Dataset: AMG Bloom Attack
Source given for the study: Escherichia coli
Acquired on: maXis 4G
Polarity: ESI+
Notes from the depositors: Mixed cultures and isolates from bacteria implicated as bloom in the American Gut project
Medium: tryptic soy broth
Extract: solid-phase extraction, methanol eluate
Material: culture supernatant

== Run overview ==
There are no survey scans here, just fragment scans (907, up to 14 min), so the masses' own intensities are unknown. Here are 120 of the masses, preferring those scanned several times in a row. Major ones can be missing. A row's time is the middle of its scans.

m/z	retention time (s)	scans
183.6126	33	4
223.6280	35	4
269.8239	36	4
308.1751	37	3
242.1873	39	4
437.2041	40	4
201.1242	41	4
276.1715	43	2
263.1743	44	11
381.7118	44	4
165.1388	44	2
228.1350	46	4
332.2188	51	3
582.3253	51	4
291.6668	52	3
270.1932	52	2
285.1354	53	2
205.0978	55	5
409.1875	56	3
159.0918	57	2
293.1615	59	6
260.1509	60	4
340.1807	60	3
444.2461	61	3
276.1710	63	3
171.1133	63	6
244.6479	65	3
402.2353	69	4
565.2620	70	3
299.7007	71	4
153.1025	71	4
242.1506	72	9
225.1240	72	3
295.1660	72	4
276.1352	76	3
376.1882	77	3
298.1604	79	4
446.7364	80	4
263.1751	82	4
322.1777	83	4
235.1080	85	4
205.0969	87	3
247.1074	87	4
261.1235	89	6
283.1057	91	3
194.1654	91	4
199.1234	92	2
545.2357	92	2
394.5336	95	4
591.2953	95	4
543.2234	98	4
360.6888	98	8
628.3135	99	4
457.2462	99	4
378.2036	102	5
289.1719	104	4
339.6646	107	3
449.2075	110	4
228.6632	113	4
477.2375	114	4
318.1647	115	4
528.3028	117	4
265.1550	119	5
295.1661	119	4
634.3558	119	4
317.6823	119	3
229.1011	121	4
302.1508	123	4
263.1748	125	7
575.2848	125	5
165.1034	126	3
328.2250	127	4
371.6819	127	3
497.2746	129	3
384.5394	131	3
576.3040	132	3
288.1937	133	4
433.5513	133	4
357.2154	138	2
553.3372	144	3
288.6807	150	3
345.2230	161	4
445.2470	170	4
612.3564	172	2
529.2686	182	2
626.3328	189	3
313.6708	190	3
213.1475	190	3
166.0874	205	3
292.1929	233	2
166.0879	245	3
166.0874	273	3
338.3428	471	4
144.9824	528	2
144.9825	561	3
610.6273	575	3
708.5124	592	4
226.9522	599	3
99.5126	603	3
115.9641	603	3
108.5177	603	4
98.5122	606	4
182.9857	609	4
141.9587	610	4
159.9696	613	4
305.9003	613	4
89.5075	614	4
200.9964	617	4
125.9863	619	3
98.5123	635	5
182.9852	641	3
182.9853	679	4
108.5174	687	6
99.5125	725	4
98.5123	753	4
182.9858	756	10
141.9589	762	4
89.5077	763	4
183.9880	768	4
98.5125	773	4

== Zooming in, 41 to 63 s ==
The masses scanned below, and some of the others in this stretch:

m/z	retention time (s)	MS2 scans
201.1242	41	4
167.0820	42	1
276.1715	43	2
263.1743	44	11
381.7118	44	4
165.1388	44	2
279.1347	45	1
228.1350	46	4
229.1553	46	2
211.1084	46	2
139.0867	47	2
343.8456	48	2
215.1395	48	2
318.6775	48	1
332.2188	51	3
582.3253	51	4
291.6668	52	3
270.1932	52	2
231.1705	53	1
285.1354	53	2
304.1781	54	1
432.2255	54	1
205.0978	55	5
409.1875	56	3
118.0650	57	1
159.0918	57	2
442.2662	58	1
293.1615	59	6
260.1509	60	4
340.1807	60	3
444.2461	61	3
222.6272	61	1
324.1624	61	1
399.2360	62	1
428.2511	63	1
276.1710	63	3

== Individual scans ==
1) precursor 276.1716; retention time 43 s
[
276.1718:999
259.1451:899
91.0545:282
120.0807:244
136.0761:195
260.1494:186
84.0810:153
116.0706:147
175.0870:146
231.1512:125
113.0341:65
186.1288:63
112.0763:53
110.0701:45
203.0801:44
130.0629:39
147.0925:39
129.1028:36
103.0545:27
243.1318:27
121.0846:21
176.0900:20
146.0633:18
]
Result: The ion is C15H22N3O2+. Likely class: Carboxylic acids and derivatives.
Annotated peaks: 84.0810 C5H10N+; 91.0545 C7H7+; 110.0701 C5H8N3+; 112.0763 C6H10NO+; 113.0341 C4H5N2O2+; 116.0706 C5H10NO2+; 120.0807 C8H10N+; 129.1028 C6H13N2O+; 136.0761 C8H10NO+; 147.0925 C9H11N2+; 175.0870 C10H11N2O+; 186.1288 C13H16N+ loss of C2H6N2O2; 203.0801 C11H11N2O2+ loss of C4H11N; 259.1451 C15H19N2O2+ loss of NH3; 276.1718 C15H22N3O2+ precursor
Candidates for C15H21N3O2 [M+H]+, with the chance of each: 3-(4-aminobutyl)-6-benzylpiperazine-2,5-dione, NCCCCC1NC(=O)C(Cc2ccccc2)NC1=O: 41%; something else: 59%

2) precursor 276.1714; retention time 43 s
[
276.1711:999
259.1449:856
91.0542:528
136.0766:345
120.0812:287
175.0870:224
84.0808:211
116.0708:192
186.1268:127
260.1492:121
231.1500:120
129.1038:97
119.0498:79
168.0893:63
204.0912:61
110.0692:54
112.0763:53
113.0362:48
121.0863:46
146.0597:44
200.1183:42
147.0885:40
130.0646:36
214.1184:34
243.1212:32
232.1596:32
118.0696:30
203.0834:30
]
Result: The ion is C15H22N3O2+. Likely class: Carboxylic acids and derivatives.
Annotated peaks: 84.0808 C5H10N+; 91.0542 C7H7+; 112.0763 C6H10NO+; 116.0708 C5H10NO2+; 119.0498 C8H7O+; 120.0812 C8H10N+; 130.0646 C9H8N+; 136.0766 C8H10NO+; 146.0597 C9H8NO+; 175.0870 C10H11N2O+; 186.1268 C13H16N+ loss of C2H6N2O2; 200.1183 C12H14N3+ loss of C3H8O2; 231.1500 C14H19N2O+ loss of CH3NO; 259.1449 C15H19N2O2+ loss of NH3; 276.1711 C15H22N3O2+ precursor
Candidates for C15H21N3O2 [M+H]+, with the chance of each: 3-(4-aminobutyl)-6-benzylpiperazine-2,5-dione, NCCCCC1NC(=O)C(Cc2ccccc2)NC1=O: 41%; something else: 59%

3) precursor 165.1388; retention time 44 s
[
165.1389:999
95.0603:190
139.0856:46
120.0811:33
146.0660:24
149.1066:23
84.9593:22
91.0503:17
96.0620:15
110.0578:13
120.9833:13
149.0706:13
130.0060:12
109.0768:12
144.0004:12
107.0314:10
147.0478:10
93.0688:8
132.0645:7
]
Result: The ion is C10H17N2+.
Annotated peaks: 93.0688 C7H9+ loss of C3H8N2; 95.0603 C5H7N2+ loss of C5H10; 109.0768 C6H9N2+ loss of C4H8; 120.0811 C8H10N+ loss of C2H7N; 149.1066 C9H13N2+ loss of CH4; 165.1389 C10H17N2+ precursor

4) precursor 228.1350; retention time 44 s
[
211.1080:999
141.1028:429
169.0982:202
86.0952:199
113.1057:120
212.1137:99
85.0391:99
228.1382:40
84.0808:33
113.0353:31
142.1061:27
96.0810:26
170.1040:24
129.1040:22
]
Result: Likely formula C10H17N3O3 ([M+H]+, ion C10H18N3O3+). Likely class: Carboxylic acids and derivatives.
Annotated peaks: 85.0391 C3H5N2O+; 86.0952 C5H12N+; 113.1057 C6H13N2+; 141.1028 C7H13N2O+ loss of C3H5NO2; 169.0982 C8H13N2O2+ loss of C2H5NO; 211.1080 C10H15N2O3+ loss of NH3
Candidates for C10H17N3O3 [M+H]+, with the chance of each: Cordycedipeptide A, CCC(C)C1NC(=O)C(CC(N)=O)NC1=O: 39%; CC(C)CC1NC(=O)C(CC(N)=O)NC1=O: 20%; something else: 41%

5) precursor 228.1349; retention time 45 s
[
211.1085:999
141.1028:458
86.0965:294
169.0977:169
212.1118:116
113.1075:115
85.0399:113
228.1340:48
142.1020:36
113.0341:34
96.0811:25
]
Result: Likely formula C10H17N3O3 ([M+H]+, ion C10H18N3O3+).
Annotated peaks: 85.0399 C3H5N2O+; 86.0965 C5H12N+; 113.1075 C6H13N2+; 141.1028 C7H13N2O+ loss of C3H5NO2; 169.0977 C8H13N2O2+ loss of C2H5NO; 211.1085 C10H15N2O3+ loss of NH3; 228.1340 C10H18N3O3+ precursor
Candidates for C10H17N3O3 [M+H]+, with the chance of each: Cordycedipeptide A, CCC(C)C1NC(=O)C(CC(N)=O)NC1=O: 39%; CC(C)CC1NC(=O)C(CC(N)=O)NC1=O: 20%; something else: 41%

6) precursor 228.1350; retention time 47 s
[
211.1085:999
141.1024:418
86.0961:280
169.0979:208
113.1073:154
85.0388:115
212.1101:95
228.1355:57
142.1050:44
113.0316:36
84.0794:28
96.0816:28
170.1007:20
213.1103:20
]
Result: Likely formula C10H17N3O3 ([M+H]+, ion C10H18N3O3+). Likely class: Carboxylic acids and derivatives.
Annotated peaks: 85.0388 C3H5N2O+; 86.0961 C5H12N+; 113.1073 C6H13N2+; 141.1024 C7H13N2O+ loss of C3H5NO2; 169.0979 C8H13N2O2+ loss of C2H5NO; 211.1085 C10H15N2O3+ loss of NH3; 228.1355 C10H18N3O3+ precursor
Candidates for C10H17N3O3 [M+H]+, with the chance of each: Cordycedipeptide A, CCC(C)C1NC(=O)C(CC(N)=O)NC1=O: 39%; CC(C)CC1NC(=O)C(CC(N)=O)NC1=O: 20%; something else: 41%

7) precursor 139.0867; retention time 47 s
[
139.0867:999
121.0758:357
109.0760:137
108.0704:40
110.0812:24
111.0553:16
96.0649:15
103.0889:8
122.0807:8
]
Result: The ion is C7H11N2O+.
Annotated peaks: 109.0760 C6H9N2+ loss of CH2O; 111.0553 C5H7N2O+ loss of C2H4; 121.0758 C7H9N2+ loss of H2O; 139.0867 C7H11N2O+ precursor

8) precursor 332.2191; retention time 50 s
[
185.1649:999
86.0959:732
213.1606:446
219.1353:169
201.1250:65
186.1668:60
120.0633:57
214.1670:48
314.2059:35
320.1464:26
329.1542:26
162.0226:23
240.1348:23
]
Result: Likely formula C15H29N3O5 ([M+H]+, ion C15H30N3O5+).
Annotated peaks: 86.0959 C5H12N+; 185.1649 C10H21N2O+; 213.1606 C11H21N2O2+
Candidates for C15H29N3O5 [M+H]+, with the chance of each: Leu-Val-Thr, CC(C)CC(N)C(=O)NC(C(=O)NC(C(=O)O)C(C)O)C(C)C: 9%; Val-Leu-Thr, CC(C)CC(NC(=O)C(N)C(C)C)C(=O)NC(C(=O)O)C(C)O: 5%; Ile-Val-Thr, CCC(C)C(N)C(=O)NC(C(=O)NC(C(=O)O)C(C)O)C(C)C: 4%; something else: 82%

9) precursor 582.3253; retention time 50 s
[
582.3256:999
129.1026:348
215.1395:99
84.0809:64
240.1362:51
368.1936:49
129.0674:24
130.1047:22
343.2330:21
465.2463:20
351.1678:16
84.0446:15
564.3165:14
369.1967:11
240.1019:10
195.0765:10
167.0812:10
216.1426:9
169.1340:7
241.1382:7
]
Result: Likely formula C26H43N7O8 ([M+H]+, ion C26H44N7O8+). Likely class: Polypeptides.
Annotated peaks: 84.0446 C4H6NO+; 84.0809 C5H10N+; 129.1026 C6H13N2O+; 215.1395 C10H19N2O3+; 343.2330 C16H31N4O4+; 351.1678 C16H23N4O5+; 368.1936 C16H26N5O5+; 564.3165 C26H42N7O7+ loss of H2O; 582.3256 C26H44N7O8+ precursor

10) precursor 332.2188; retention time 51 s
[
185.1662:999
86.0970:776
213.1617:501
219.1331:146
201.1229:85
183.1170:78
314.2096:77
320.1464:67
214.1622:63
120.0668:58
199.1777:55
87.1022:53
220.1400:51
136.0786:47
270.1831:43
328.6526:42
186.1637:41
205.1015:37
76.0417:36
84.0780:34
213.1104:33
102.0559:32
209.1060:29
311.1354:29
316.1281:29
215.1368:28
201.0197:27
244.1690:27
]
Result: Likely formula C15H29N3O5 ([M+H]+, ion C15H30N3O5+). Likely class: Polypeptides.
Annotated peaks: 86.0970 C5H12N+; 120.0668 C4H10NO3+; 183.1170 C14H15+; 185.1662 C10H21N2O+; 201.1229 C9H17N2O3+; 219.1331 C9H19N2O4+; 270.1831 C13H24N3O3+ loss of C2H6O2; 314.2096 C15H28N3O4+ loss of H2O
Candidates for C15H29N3O5 [M+H]+, with the chance of each: Ile-Val-Thr, CCC(C)C(N)C(=O)NC(C(=O)NC(C(=O)O)C(C)O)C(C)C: 26%; Leu-Val-Thr, CC(C)CC(N)C(=O)NC(C(=O)NC(C(=O)O)C(C)O)C(C)C: 21%; something else: 53%

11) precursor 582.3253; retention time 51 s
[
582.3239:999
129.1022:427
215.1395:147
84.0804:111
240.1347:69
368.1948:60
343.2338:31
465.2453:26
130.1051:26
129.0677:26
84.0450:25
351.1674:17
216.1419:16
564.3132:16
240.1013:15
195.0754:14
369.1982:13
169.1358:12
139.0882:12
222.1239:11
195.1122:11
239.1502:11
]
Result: Likely formula C26H43N7O8 ([M+H]+, ion C26H44N7O8+). Likely class: Polypeptides.
Annotated peaks: 84.0450 C4H6NO+; 84.0804 C5H10N+; 129.1022 C6H13N2O+; 215.1395 C10H19N2O3+; 240.1347 C11H18N3O3+; 351.1674 C16H23N4O5+; 368.1948 C16H26N5O5+; 582.3239 C26H44N7O8+ precursor

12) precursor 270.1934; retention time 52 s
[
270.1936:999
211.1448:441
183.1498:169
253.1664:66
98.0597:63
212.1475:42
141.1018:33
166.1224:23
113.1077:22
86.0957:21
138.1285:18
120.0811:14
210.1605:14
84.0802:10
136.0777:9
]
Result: Likely formula C12H23N5O2 ([M+H]+, ion C12H24N5O2+). Likely class: Carboxylic acids and derivatives.
Annotated peaks: 86.0957 C5H12N+; 98.0597 C5H8NO+; 113.1077 C6H13N2+; 138.1285 C9H16N+; 141.1018 C7H13N2O+; 166.1224 C10H16NO+; 183.1498 C10H19N2O+ loss of C2H5N3O; 211.1448 C11H19N2O2+ loss of CH5N3; 253.1664 C12H21N4O2+ loss of NH3; 270.1936 C12H24N5O2+ precursor
Candidates for C12H23N5O2 [M+H]+, with the chance of each: cyclo(L-Leu-Arg), CC(C)CC1NC(=O)C(CCCNC(=N)N)NC1=O: 44%; CCC(C)C1NC(=O)C(CCCNC(=N)N)NC1=O (in silico): 7%; something else: 49%

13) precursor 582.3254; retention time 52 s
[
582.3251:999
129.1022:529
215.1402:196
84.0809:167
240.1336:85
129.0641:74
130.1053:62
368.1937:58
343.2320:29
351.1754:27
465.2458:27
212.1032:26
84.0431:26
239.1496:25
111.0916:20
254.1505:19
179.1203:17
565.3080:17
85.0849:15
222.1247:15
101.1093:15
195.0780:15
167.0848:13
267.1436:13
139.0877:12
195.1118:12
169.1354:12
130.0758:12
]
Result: Likely formula C26H43N7O8 ([M+H]+, ion C26H44N7O8+). Likely class: Polypeptides.
Annotated peaks: 84.0809 C5H10N+; 129.1022 C6H13N2O+; 212.1032 C9H14N3O3+; 215.1402 C10H19N2O3+; 240.1336 C11H18N3O3+; 368.1937 C16H26N5O5+; 582.3251 C26H44N7O8+ precursor

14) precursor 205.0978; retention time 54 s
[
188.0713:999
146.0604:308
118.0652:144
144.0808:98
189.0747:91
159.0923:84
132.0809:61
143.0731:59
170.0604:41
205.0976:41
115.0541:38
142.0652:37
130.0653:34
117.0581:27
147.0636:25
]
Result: C11H12N2O2, seen as [M+H]+. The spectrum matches Tryptophan, NC(Cc1c[nH]c2ccccc12)C(=O)O (MSI level 2). The spectrum does not separate it from O=C(O)CNCc1c[nH]c2ccccc12. (Indoles and derivatives).
Annotated peaks: 115.0541 C9H7+ loss of C2H6N2O2; 118.0652 C8H8N+ loss of C3H5NO2; 130.0653 C9H8N+ loss of C2H5NO2; 132.0809 C9H10N+ loss of C2H3NO2; 142.0652 C10H8N+ loss of CH5NO2; 144.0808 C10H10N+ loss of CH3NO2; 146.0604 C9H8NO+ loss of C2H5NO; 159.0923 C10H11N2+ loss of CH2O2; 170.0604 C11H8NO+ loss of H2O + NH3; 188.0713 C11H10NO2+ loss of NH3; 205.0976 C11H13N2O2+ precursor

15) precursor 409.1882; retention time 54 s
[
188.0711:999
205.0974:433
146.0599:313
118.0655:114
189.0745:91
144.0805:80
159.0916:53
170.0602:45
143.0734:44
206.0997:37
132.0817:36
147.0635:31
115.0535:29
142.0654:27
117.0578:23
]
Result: Comes out with scan 14, and the two masses fit one molecule, C11H12N2O2, as [M+H]+ there and [2M+H]+ here. The ion is then C22H25N4O4+.
Annotated peaks: 118.0655 C8H8N+; 144.0805 C10H10N+; 146.0599 C9H8NO+; 159.0916 C10H11N2+; 170.0602 C11H8NO+; 188.0711 C11H10NO2+; 205.0974 C11H13N2O2+

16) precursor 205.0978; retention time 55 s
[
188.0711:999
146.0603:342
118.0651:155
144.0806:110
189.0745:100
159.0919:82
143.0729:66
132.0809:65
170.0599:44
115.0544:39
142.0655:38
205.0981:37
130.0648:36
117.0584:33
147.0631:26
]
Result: [M+H]+ of Tryptophan (C11H12N2O2); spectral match. NC(Cc1c[nH]c2ccccc12)C(=O)O Ambiguous: O=C(O)CNCc1c[nH]c2ccccc12 fits too.
Annotated peaks: 115.0544 C9H7+ loss of C2H6N2O2; 118.0651 C8H8N+ loss of C3H5NO2; 130.0648 C9H8N+ loss of C2H5NO2; 132.0809 C9H10N+ loss of C2H3NO2; 142.0655 C10H8N+ loss of CH5NO2; 144.0806 C10H10N+ loss of CH3NO2; 146.0603 C9H8NO+ loss of C2H5NO; 159.0919 C10H11N2+ loss of CH2O2; 170.0599 C11H8NO+ loss of H2O + NH3; 188.0711 C11H10NO2+ loss of NH3; 205.0981 C11H13N2O2+ precursor

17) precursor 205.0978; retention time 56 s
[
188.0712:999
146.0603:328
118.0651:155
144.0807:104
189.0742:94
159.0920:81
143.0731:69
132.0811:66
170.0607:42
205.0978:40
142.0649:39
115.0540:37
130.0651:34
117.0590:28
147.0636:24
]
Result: Level 2: Tryptophan | C11H12N2O2 | [M+H]+ | NC(Cc1c[nH]c2ccccc12)C(=O)O The isomer O=C(O)CNCc1c[nH]c2ccccc12 fits about as well.
Annotated peaks: 115.0540 C9H7+ loss of C2H6N2O2; 118.0651 C8H8N+ loss of C3H5NO2; 130.0651 C9H8N+ loss of C2H5NO2; 132.0811 C9H10N+ loss of C2H3NO2; 142.0649 C10H8N+ loss of CH5NO2; 144.0807 C10H10N+ loss of CH3NO2; 146.0603 C9H8NO+ loss of C2H5NO; 159.0920 C10H11N2+ loss of CH2O2; 170.0607 C11H8NO+ loss of H2O + NH3; 188.0712 C11H10NO2+ loss of NH3; 205.0978 C11H13N2O2+ precursor

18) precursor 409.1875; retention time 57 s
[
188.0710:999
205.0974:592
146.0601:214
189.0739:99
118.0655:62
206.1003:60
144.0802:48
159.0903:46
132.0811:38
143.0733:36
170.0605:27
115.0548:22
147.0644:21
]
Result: Comes out with scan 14, and the two masses fit one molecule, C11H12N2O2, as [M+H]+ there and [2M+H]+ here. That would make the ion C22H25N4O4+.
Annotated peaks: 118.0655 C8H8N+; 144.0802 C10H10N+; 146.0601 C9H8NO+; 159.0903 C10H11N2+; 188.0710 C11H10NO2+; 205.0974 C11H13N2O2+

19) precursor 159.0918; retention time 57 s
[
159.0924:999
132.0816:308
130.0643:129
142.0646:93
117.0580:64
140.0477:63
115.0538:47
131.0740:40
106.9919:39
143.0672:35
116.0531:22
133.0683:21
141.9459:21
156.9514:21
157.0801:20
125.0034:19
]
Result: Likely formula C10H10N2 ([M+H]+, ion C10H11N2+). Likely class: Indoles and derivatives.
Annotated peaks: 115.0538 C9H7+ loss of CH4N2; 130.0643 C9H8N+ loss of CH3N; 132.0816 C9H10N+ loss of HCN; 142.0646 C10H8N+ loss of NH3; 159.0924 C10H11N2+ precursor
Candidates for C10H10N2 [M+H]+, with the chance of each: 1,2,3,4-tetrahydropyrrolo[2,3-b]indole, c1ccc2c3c([nH]c2c1)NCC3: 39%; 3-(aziridin-2-yl)-1H-indole, c1ccc2c(C3CN3)c[nH]c2c1: 10%; 2-(1H-indol-3-yl)ethanimine, N=CCc1c[nH]c2ccccc12: 6%; something else: 45%

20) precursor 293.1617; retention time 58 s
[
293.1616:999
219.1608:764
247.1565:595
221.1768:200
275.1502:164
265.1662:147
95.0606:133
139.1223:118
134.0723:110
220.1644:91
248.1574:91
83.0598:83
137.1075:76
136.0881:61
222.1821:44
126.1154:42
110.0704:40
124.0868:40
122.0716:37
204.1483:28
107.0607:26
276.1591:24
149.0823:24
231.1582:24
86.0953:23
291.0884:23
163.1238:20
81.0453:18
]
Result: The ion is C14H21N4O3+. Likely class: Carboxylic acids and derivatives.
Annotated peaks: 83.0598 C4H7N2+; 95.0606 C5H7N2+; 110.0704 C5H8N3+; 122.0716 C6H8N3+; 124.0868 C6H10N3+; 137.1075 C8H13N2+; 139.1223 C8H15N2+; 219.1608 C12H19N4+ loss of C2H2O3; 221.1768 C12H21N4+ loss of C2O3; 247.1565 C13H19N4O+ loss of CH2O2; 265.1662 C13H21N4O2+ loss of CO; 275.1502 C14H19N4O2+ loss of H2O; 293.1616 C14H21N4O3+ precursor
Candidates for C14H20N4O3 [M+H]+, with the chance of each: CC(C)CC1NC=CN(C(Cc2cnc[nH]2)C(=O)O)C1=O (in silico): 10%; something else: 90%

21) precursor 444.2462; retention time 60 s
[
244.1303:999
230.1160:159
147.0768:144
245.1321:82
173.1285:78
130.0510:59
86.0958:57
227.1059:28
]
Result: Likely formula C19H33N5O7 ([M+H]+, ion C19H34N5O7+).
Annotated peaks: 86.0958 C5H12N+; 130.0510 C5H8NO3+; 147.0768 C5H11N2O3+; 173.1285 C8H17N2O2+; 230.1160 C14H16NO2+
Candidates for C19H33N5O7 [M+H]+, with the chance of each: CCC(C)C(NC(=O)C(N)CO)C(=O)N1CCCC1C(=O)NC(CCC(N)=O)C(=O)O (in silico): 13%; CC(C)CC(NC(=O)C(N)CO)C(=O)N1CCCC1C(=O)NC(CCC(N)=O)C(=O)O (in silico): 6%; something else: 81%

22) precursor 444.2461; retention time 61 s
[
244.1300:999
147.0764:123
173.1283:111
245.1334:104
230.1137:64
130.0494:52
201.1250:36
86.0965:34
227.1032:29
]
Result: Likely formula C19H33N5O7 ([M+H]+, ion C19H34N5O7+).
Annotated peaks: 130.0494 C5H8NO3+; 147.0764 C5H11N2O3+; 173.1283 C8H17N2O2+; 230.1137 C9H16N3O4+
Candidates for C19H33N5O7 [M+H]+, with the chance of each: CCC(C)C(NC(=O)C(N)CO)C(=O)N1CCCC1C(=O)NC(CCC(N)=O)C(=O)O (in silico): 13%; CC(C)CC(NC(=O)C(N)CO)C(=O)N1CCCC1C(=O)NC(CCC(N)=O)C(=O)O (in silico): 6%; something else: 81%

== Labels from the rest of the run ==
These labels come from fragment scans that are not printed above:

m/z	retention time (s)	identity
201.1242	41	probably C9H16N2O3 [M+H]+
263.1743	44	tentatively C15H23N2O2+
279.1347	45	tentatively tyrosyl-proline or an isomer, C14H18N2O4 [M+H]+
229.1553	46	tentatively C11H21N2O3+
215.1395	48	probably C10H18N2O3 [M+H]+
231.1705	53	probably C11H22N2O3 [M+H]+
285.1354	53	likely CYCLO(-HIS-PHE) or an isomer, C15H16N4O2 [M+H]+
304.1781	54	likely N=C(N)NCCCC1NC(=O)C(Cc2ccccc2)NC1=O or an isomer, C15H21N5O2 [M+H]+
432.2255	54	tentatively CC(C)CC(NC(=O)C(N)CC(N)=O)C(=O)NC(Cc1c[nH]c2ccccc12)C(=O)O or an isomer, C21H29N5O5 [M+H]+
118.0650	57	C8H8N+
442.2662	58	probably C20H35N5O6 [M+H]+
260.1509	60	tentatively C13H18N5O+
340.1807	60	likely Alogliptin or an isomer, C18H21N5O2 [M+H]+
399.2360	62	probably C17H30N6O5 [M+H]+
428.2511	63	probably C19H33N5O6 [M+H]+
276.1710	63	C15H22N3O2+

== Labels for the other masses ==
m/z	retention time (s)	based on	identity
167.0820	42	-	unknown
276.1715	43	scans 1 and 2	C15H22N3O2+
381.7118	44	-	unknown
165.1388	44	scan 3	C10H17N2+
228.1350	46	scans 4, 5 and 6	probably C10H17N3O3 [M+H]+
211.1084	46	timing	probably [M+H-NH3]+ of the molecule that gives 228.1350 (C10H17N3O3)
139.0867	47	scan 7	C7H11N2O+
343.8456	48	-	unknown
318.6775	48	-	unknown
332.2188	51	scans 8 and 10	probably C15H29N3O5 [M+H]+
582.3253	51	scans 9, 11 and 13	probably C26H43N7O8 [M+H]+
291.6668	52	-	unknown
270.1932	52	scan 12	probably C12H23N5O2 [M+H]+
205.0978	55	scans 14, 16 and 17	putatively Tryptophan or an isomer, C11H12N2O2 [M+H]+
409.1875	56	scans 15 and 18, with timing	probably [2M+H]+ of the molecule that gives 205.0978 (putatively Tryptophan or an isomer)
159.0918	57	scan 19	probably C10H10N2 [M+H]+
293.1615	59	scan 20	C14H21N4O3+
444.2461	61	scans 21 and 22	probably C19H33N5O7 [M+H]+
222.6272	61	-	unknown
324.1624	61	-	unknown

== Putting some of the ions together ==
- At 46 s, 2 masses probably come from one molecule, C10H17N3O3: 228.1350 [M+H]+ and 211.1084 [M+H-NH3]+.
- At 55 s, 2 masses probably come from one molecule, putatively Tryptophan or an isomer (C11H12N2O2): 205.0978 [M+H]+ and 409.1875 [2M+H]+.